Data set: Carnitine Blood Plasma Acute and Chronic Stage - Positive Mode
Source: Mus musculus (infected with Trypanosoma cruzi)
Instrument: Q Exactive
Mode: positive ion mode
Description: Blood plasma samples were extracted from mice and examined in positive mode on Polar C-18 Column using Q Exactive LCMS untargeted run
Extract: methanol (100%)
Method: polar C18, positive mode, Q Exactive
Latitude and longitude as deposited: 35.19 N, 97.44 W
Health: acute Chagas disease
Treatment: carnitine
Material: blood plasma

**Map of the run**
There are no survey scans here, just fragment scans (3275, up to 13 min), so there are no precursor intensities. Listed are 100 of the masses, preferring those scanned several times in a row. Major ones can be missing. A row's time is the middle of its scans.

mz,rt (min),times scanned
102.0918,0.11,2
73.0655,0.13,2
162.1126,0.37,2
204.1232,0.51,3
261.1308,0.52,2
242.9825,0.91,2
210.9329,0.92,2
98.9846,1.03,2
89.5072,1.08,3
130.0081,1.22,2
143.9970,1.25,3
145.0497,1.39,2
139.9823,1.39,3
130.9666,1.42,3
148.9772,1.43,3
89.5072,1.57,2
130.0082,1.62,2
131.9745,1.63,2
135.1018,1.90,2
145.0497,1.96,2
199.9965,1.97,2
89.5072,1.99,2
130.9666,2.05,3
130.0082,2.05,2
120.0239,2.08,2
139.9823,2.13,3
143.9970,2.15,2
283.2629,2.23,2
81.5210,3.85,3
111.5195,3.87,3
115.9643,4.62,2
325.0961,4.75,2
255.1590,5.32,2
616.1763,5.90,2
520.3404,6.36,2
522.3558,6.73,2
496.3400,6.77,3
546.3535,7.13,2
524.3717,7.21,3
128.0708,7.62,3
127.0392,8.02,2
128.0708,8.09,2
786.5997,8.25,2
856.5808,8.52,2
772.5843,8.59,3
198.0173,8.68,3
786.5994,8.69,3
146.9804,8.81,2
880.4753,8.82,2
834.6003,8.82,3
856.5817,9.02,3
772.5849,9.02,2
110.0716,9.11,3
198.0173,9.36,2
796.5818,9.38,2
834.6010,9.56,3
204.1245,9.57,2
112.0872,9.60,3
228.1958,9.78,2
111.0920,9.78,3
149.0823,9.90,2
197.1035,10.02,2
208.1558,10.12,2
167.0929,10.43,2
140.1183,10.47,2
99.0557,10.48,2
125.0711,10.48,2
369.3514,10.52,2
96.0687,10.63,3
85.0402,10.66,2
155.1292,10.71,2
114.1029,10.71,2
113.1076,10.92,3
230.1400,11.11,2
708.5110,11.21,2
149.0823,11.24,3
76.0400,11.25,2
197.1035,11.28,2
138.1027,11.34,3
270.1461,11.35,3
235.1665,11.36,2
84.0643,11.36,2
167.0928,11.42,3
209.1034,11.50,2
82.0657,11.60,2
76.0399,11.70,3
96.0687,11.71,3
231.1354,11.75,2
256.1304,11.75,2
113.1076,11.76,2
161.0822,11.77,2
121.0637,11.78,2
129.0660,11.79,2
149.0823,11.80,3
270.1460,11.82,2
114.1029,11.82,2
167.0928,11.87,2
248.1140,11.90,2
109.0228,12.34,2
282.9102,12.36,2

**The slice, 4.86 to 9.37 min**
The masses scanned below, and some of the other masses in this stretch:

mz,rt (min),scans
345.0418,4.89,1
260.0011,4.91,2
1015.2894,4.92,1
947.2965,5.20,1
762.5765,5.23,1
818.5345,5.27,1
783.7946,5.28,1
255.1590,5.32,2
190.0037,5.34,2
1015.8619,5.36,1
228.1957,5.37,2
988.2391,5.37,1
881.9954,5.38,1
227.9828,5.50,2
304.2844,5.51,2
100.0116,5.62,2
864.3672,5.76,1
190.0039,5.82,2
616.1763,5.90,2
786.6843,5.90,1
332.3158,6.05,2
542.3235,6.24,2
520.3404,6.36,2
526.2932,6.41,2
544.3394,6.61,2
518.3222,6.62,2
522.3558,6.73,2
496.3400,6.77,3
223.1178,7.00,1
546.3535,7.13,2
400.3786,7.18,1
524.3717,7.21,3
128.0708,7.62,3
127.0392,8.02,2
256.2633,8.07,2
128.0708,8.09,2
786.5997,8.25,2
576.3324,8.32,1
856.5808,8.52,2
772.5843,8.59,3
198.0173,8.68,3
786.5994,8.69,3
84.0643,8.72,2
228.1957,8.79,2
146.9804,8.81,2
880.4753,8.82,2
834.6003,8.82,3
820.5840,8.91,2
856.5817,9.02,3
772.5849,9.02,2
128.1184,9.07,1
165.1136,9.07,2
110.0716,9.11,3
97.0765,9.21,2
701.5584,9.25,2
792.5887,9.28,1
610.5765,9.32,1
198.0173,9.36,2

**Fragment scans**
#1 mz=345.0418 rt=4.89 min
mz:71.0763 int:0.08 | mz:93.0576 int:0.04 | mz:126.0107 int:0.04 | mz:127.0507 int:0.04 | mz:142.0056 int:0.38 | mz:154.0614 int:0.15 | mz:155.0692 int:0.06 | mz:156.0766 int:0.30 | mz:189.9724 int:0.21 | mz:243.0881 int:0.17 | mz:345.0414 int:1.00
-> Likely formula C12H13ClN4O4S ([M+H]+, ion C12H14ClN4O4S+). Likely class: Benzene and substituted derivatives.
Peaks:
  m/z 345.0414 C12H14ClN4O4S+ (precursor)
  m/z 243.0881 C12H11N4O2+
  m/z 189.9724 C6H5ClNO2S+
  m/z 156.0766 C6H10N3O2+
  m/z 154.0614 C6H8N3O2+
  m/z 142.0056 C6H5ClNO+
  m/z 127.0507 C5H7N2O2+
  m/z 126.0107 C6H5ClN+
  m/z 93.0576 C6H7N+•
Ranked candidates for C12H13ClN4O4S [M+H]+:
  COc1cc(NS(=O)(=O)c2ccc(N)c(Cl)c2)nc(OC)n1 (in silico): 0.19
  COc1cc(OC)nc(NS(=O)(=O)c2ccc(N)c(Cl)c2)n1 (in silico): 0.03
  something else: 0.78

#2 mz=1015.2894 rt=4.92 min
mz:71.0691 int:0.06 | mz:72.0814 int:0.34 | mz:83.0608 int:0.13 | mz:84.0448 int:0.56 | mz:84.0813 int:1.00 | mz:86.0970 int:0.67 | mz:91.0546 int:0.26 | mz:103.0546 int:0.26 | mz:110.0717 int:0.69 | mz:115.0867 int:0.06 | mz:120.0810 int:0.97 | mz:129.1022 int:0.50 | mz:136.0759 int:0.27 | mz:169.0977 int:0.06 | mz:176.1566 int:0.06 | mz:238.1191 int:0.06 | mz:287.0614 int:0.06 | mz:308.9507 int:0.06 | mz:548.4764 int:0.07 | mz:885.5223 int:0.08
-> Low-mass fragments fit 169.0977 C8H13N2O2+, 120.0810 C8H10N+, 115.0867 C5H11N2O+, 110.0717 C5H8N3+, 103.0546 C8H7+, 91.0546 C7H7+, 86.0970 C5H12N+, 84.0813 C5H10N+, 84.0448 C4H6NO+, 83.0608 C4H7N2+, 72.0814 C4H10N+. No confident formula. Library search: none.

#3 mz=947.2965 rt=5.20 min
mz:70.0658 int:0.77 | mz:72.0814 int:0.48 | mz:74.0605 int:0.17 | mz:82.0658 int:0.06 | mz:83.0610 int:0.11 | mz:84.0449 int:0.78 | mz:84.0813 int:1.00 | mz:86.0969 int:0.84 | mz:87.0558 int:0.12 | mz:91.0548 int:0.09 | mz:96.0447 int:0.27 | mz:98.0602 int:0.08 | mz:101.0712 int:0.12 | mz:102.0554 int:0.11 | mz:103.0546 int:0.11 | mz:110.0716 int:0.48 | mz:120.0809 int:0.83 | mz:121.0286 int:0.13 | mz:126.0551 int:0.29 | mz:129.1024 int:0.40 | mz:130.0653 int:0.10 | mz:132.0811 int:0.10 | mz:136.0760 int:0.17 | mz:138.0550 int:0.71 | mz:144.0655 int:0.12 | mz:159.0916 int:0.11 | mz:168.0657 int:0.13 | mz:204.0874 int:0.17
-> Low-mass fragments fit 159.0916 C10H11N2+, 144.0655 C6H10NO3+, 136.0760 C8H10NO+, 132.0811 C9H10N+, 130.0653 C9H8N+, 120.0809 C8H10N+, 110.0716 C5H8N3+, 103.0546 C8H7+, 102.0554 C4H8NO2+, 101.0712 C4H9N2O+, 98.0602 C5H8NO+, 96.0447 C5H6NO+, 91.0548 C7H7+, 87.0558 C3H7N2O+, 86.0969 C5H12N+, 84.0813 C5H10N+, 84.0449 C4H6NO+, 83.0610 C4H7N2+, 82.0658 C5H8N+, 74.0605 C3H8NO+, 72.0814 C4H10N+, 70.0658 C4H8N+. No confident formula. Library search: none.

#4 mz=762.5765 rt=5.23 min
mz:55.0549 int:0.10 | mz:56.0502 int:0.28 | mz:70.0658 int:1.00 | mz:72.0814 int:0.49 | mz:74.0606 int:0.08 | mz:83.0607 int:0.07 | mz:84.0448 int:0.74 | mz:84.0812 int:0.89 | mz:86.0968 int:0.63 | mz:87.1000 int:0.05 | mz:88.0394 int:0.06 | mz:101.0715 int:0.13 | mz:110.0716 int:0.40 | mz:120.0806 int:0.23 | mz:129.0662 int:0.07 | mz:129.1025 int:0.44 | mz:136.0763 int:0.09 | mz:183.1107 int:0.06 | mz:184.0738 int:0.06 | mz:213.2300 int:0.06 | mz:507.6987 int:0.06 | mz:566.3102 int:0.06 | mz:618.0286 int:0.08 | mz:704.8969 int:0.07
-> Low-mass fragments fit 136.0763 C8H10NO+, 129.1025 C6H13N2O+, 129.0662 C5H9N2O2+, 120.0806 C8H10N+, 110.0716 C5H8N3+, 101.0715 C4H9N2O+, 88.0394 C3H6NO2+, 86.0968 C5H12N+, 84.0812 C5H10N+, 84.0448 C4H6NO+, 83.0607 C4H7N2+, 74.0606 C3H8NO+, 72.0814 C4H10N+, 70.0658 C4H8N+, 56.0502 C3H6N+, 55.0549 C4H7+. No confident formula. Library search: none.

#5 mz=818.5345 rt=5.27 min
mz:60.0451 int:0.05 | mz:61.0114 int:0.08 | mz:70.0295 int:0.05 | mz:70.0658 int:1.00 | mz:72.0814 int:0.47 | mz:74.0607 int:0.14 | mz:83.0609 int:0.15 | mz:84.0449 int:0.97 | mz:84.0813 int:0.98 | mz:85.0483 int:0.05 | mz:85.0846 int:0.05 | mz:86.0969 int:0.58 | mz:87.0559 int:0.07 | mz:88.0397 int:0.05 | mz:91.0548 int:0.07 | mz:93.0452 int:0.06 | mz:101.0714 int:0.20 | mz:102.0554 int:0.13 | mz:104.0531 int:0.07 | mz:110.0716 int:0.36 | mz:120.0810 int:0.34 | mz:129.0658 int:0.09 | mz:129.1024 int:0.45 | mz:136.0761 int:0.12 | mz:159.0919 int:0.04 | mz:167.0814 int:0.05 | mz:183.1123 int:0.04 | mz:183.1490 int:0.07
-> Low-mass fragments fit 136.0761 C8H10NO+, 129.0658 C5H9N2O2+, 120.0810 C8H10N+, 110.0716 C5H8N3+, 102.0554 C4H8NO2+, 101.0714 C4H9N2O+, 93.0452 C5H5N2+, 91.0548 C7H7+, 87.0559 C3H7N2O+, 86.0969 C5H12N+, 84.0813 C5H10N+, 84.0449 C4H6NO+, 83.0609 C4H7N2+, 74.0607 C3H8NO+, 72.0814 C4H10N+, 70.0658 C4H8N+, 70.0295 C3H4NO+. No confident formula. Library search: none.

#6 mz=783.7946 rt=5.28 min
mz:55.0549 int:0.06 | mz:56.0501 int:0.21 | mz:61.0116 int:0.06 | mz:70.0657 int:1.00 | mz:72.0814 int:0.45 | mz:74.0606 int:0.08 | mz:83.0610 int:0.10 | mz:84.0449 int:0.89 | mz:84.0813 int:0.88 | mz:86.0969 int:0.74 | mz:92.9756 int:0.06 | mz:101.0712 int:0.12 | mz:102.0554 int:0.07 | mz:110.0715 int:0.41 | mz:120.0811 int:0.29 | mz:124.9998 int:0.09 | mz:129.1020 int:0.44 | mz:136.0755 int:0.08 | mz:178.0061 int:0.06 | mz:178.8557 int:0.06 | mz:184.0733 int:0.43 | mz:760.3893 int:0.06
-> Low-mass fragments fit 120.0811 C8H10N+, 110.0715 C5H8N3+, 102.0554 C4H8NO2+, 101.0712 C4H9N2O+, 86.0969 C5H12N+, 84.0813 C5H10N+, 84.0449 C4H6NO+, 83.0610 C4H7N2+, 74.0606 C3H8NO+, 72.0814 C4H10N+, 70.0657 C4H8N+, 56.0501 C3H6N+, 55.0549 C4H7+. No confident formula. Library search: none.

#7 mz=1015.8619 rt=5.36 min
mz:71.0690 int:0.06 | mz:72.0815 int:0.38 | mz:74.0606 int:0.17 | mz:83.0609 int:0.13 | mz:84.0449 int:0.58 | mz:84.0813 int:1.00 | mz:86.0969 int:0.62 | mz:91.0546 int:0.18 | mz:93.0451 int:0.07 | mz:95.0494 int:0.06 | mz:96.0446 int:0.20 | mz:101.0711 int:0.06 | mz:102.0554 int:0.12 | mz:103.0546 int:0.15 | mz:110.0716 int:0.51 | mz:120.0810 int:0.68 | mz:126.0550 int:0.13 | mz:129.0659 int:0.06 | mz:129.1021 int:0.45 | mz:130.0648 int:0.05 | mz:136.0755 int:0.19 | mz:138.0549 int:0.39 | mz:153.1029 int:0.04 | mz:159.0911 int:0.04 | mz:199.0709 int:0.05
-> Low-mass fragments fit 130.0648 C9H8N+, 129.0659 C5H9N2O2+, 120.0810 C8H10N+, 110.0716 C5H8N3+, 103.0546 C8H7+, 102.0554 C4H8NO2+, 101.0711 C4H9N2O+, 96.0446 C5H6NO+, 95.0494 C6H7O+, 93.0451 C5H5N2+, 91.0546 C7H7+, 86.0969 C5H12N+, 84.0813 C5H10N+, 84.0449 C4H6NO+, 83.0609 C4H7N2+, 74.0606 C3H8NO+, 72.0815 C4H10N+. No confident formula. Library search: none.

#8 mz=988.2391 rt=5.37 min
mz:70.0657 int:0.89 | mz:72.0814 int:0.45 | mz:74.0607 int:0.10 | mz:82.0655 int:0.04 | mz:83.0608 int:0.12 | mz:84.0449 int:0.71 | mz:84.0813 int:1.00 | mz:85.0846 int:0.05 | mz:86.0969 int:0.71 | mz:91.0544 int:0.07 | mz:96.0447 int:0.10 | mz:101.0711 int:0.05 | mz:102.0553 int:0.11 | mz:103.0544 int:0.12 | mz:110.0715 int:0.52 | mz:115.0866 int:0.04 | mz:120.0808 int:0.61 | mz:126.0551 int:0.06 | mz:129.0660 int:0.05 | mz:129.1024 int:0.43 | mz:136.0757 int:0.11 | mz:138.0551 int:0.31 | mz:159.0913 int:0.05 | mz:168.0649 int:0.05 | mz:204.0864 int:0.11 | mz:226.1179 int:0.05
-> Low-mass fragments fit 129.0660 C5H9N2O2+, 120.0808 C8H10N+, 110.0715 C5H8N3+, 103.0544 C8H7+, 102.0553 C4H8NO2+, 101.0711 C4H9N2O+, 96.0447 C5H6NO+, 91.0544 C7H7+, 86.0969 C5H12N+, 84.0813 C5H10N+, 84.0449 C4H6NO+, 83.0608 C4H7N2+, 74.0607 C3H8NO+, 72.0814 C4H10N+, 70.0657 C4H8N+. No confident formula. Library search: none.

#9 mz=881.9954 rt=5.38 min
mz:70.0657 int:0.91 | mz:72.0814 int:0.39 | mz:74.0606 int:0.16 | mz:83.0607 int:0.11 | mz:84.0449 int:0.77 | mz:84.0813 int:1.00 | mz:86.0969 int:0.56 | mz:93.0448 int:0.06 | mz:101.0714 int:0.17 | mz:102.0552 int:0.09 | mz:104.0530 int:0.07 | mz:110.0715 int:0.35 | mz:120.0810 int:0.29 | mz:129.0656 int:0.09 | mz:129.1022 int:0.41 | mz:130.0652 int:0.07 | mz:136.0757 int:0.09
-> Low-mass fragments fit 130.0652 C9H8N+, 129.0656 C5H9N2O2+, 120.0810 C8H10N+, 110.0715 C5H8N3+, 102.0552 C4H8NO2+, 101.0714 C4H9N2O+, 93.0448 C5H5N2+, 86.0969 C5H12N+, 84.0813 C5H10N+, 84.0449 C4H6NO+, 83.0607 C4H7N2+, 74.0606 C3H8NO+, 72.0814 C4H10N+, 70.0657 C4H8N+. No confident formula. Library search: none.

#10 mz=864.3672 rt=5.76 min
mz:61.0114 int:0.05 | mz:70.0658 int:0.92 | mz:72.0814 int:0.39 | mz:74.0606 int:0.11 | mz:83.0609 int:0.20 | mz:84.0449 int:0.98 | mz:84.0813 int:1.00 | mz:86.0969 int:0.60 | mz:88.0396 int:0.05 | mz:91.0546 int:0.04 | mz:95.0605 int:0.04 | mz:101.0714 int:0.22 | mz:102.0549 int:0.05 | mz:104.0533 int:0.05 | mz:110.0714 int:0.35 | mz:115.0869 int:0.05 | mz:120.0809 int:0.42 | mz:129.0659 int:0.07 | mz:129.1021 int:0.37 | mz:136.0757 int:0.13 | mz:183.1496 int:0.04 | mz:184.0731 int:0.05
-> Low-mass fragments fit 129.0659 C5H9N2O2+, 120.0809 C8H10N+, 115.0869 C5H11N2O+, 110.0714 C5H8N3+, 101.0714 C4H9N2O+, 88.0396 C3H6NO2+, 86.0969 C5H12N+, 84.0813 C5H10N+, 84.0449 C4H6NO+, 83.0609 C4H7N2+, 74.0606 C3H8NO+, 72.0814 C4H10N+, 70.0658 C4H8N+. No confident formula. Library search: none.

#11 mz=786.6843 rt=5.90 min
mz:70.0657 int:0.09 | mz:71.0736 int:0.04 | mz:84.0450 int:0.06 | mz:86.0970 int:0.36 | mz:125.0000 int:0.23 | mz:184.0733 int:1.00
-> Low-mass fragments fit 86.0970 C5H12N+, 84.0450 C4H6NO+, 70.0657 C4H8N+. No confident formula. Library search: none.

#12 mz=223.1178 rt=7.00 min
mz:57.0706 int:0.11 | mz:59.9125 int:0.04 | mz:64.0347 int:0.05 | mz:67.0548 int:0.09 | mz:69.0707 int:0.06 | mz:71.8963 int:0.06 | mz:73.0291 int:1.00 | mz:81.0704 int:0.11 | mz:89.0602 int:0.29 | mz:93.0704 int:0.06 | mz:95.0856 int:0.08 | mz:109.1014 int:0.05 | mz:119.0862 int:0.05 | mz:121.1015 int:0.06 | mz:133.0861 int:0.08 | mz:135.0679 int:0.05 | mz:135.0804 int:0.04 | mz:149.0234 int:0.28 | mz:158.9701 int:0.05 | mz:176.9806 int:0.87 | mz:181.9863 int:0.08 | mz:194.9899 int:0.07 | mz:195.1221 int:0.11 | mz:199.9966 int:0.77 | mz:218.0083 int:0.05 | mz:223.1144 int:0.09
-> Likely 2-[2-[2-(2-hydroxyethoxy)ethoxy]ethoxy]ethyl formate, O=COCCOCCOCCOCCO (C9H18O6, [M+H]+). Some main peaks are unassigned, so the spectrum may be mixed.

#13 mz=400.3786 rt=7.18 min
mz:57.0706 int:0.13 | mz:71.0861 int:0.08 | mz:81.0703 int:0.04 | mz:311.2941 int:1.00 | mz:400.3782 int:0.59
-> Likely formula C24H50NO3 ([M]+, ion C24H50NO3+).
Peaks:
  m/z 400.3782 C24H50NO3+ (precursor)
  m/z 311.2941 C20H39O2+ (loss of C4H11NO)
  m/z 81.0703 C6H9+
  m/z 71.0861 C5H11+
  m/z 57.0706 C4H9+
Ranked candidates for C24H50NO3 [M]+:
  2-hydroxyethyl-dimethyl-(2-octadecanoyloxyethyl)azanium, CCCCCCCCCCCCCCCCCC(=O)OCC[N+](C)(C)CCO: 0.49
  something else: 0.51

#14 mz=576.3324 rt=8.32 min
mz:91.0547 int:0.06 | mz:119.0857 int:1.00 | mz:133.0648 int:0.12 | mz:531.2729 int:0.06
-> Low-mass fragments fit 119.0857 C9H11+, 91.0547 C7H7+. No confident formula. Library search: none.

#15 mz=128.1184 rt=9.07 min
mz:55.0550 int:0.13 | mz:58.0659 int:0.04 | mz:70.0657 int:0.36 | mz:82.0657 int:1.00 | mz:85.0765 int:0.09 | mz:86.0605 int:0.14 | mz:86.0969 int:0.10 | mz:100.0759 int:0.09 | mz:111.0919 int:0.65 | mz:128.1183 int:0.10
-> Ion formula C6H14N3+; adduct and structure open.
Peaks:
  m/z 128.1183 C6H14N3+ (precursor)
  m/z 111.0919 C6H11N2+ (loss of NH3)
  m/z 86.0969 C5H12N+ (loss of CH2N2)
  m/z 85.0765 C4H9N2+ (loss of C2H5N)
  m/z 82.0657 C5H8N+ (loss of CH6N2)
  m/z 70.0657 C4H8N+ (loss of C2H6N2)
  m/z 58.0659 C3H8N+ (loss of C3H6N2)
  m/z 55.0550 C4H7+ (loss of C2H7N3)

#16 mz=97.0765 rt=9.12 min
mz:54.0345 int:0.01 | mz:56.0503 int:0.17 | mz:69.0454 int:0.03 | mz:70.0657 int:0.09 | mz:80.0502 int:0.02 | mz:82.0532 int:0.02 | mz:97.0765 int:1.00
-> Ion formula C5H9N2+; adduct and structure open.
Peaks:
  m/z 97.0765 C5H9N2+ (precursor)
  m/z 80.0502 C5H6N+ (loss of NH3)
  m/z 70.0657 C4H8N+ (loss of HCN)
  m/z 69.0454 C3H5N2+ (loss of C2H4)
  m/z 56.0503 C3H6N+ (loss of C2H3N)
  m/z 54.0345 C3H4N+ (loss of C2H5N)

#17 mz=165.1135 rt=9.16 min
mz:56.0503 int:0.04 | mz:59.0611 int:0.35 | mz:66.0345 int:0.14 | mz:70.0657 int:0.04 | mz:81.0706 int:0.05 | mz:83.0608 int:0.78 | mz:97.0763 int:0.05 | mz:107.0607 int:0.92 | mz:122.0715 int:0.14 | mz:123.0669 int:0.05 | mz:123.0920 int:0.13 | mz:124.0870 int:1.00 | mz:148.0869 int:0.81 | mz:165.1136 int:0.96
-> Ion formula C8H13N4+; adduct and structure open.
Peaks:
  m/z 165.1136 C8H13N4+ (precursor)
  m/z 148.0869 C8H10N3+ (loss of NH3)
  m/z 124.0870 C6H10N3+ (loss of C2H3N)
  m/z 123.0920 C7H11N2+ (loss of CH2N2)
  m/z 123.0669 C5H7N4+ (loss of C3H6)
  m/z 122.0715 C6H8N3+ (loss of C2H5N)
  m/z 107.0607 C6H7N2+ (loss of C2H6N2)
  m/z 97.0763 C5H9N2+ (loss of C3H4N2)
  m/z 83.0608 C4H7N2+ (loss of C4H6N2)
  m/z 81.0706 C6H9+ (loss of C2H4N4)
  m/z 70.0657 C4H8N+ (loss of C4H5N3)
  m/z 66.0345 C4H4N+ (loss of C4H9N3)
  m/z 59.0611 C2H7N2+
  m/z 56.0503 C3H6N+

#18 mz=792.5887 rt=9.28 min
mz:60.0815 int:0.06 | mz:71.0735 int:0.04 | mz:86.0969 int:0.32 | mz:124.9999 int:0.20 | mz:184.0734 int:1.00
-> ether phosphatidylcholine; PC O-38:6; C46H82NO7P; [M+H]+. Only the total of carbons and double bonds is known.
Peaks:
  m/z 184.0734 C5H15NO4P+
  m/z 124.9999 C2H6O4P+
  m/z 86.0969 C5H12N+
  m/z 60.0815 C3H10N+

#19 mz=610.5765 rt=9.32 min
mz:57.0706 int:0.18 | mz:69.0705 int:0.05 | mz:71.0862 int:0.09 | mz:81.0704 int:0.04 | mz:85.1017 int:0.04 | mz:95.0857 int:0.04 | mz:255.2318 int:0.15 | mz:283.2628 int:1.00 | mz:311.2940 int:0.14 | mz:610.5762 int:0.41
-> Ion formula C38H76NO4+; adduct and structure open.
Peaks:
  m/z 610.5762 C38H76NO4+ (precursor)
  m/z 311.2940 C20H39O2+
  m/z 283.2628 C18H35O2+
  m/z 255.2318 C16H31O2+
  m/z 95.0857 C7H11+
  m/z 85.1017 C6H13+
  m/z 81.0704 C6H9+
  m/z 71.0862 C5H11+
  m/z 69.0705 C5H9+
  m/z 57.0706 C4H9+

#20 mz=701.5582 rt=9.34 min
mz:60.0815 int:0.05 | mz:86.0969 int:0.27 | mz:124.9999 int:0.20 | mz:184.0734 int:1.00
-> SM 34:2;O2, C39H77N2O6P, [M+H]+; sphingomyelin by its class-specific fragments.
Peaks:
  m/z 184.0734 C5H15NO4P+
  m/z 124.9999 C2H6O4P+
  m/z 86.0969 C5H12N+
  m/z 60.0815 C3H10N+

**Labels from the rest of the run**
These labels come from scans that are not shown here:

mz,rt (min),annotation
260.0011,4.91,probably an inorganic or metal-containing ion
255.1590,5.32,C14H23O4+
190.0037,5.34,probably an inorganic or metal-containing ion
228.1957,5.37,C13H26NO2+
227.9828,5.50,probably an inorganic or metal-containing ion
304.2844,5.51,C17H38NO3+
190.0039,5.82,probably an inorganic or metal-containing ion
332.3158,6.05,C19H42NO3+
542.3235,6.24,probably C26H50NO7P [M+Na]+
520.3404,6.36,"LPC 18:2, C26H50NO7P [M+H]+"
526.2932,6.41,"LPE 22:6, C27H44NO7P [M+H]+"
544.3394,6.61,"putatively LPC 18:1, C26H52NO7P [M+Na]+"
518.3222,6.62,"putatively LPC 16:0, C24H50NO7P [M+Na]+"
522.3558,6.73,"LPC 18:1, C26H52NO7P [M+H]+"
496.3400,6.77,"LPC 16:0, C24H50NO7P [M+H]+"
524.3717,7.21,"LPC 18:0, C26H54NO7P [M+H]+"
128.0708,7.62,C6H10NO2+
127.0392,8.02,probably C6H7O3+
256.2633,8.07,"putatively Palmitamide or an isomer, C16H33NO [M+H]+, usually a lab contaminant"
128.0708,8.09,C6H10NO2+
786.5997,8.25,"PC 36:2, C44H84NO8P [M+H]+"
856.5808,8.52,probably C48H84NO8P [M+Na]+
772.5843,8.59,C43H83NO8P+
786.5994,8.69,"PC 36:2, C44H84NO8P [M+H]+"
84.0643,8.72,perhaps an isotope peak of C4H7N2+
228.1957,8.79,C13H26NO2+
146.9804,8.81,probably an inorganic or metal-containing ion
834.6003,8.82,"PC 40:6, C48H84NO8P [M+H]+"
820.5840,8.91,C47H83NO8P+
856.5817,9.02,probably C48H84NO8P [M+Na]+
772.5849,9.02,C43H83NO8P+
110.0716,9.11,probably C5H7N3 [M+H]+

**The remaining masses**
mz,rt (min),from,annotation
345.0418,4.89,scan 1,probably C12H13ClN4O4S [M+H]+
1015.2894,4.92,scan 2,no label
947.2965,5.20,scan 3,no label
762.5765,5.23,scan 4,no label
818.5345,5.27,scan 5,no label
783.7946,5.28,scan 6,no label
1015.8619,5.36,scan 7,no label
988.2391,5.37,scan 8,no label
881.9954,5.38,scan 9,no label
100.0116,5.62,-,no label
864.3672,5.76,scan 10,no label
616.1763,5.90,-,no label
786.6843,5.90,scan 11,no label
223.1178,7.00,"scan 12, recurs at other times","likely 2-[2-[2-(2-hydroxyethoxy)ethoxy]ethoxy]ethyl formate, C9H18O6 [M+H]+ (the spectrum may be mixed), usually a lab contaminant (perhaps background, or a peak's tail)"
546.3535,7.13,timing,probably [M+Na]+ of the molecule that gives 524.3717 (LPC 18:0)
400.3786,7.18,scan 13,probably C24H50NO3 [M]+
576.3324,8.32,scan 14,no label
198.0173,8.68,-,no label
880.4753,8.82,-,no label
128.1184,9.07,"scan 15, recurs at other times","C6H14N3+ (perhaps background, or a peak's tail)"
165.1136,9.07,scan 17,C8H13N4+
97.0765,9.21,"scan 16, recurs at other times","C5H9N2+ (perhaps background, or a peak's tail)"
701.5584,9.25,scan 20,"SM 34:2;O2, C39H77N2O6P [M+H]+"
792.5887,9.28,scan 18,"PC O-38:6, C46H82NO7P [M+H]+"
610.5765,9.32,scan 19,C38H76NO4+
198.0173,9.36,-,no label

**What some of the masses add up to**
- At 7.21 min, 2 masses probably come from one molecule, LPC 18:0 (C26H54NO7P): 524.3717 [M+H]+ and 546.3535 [M+Na]+.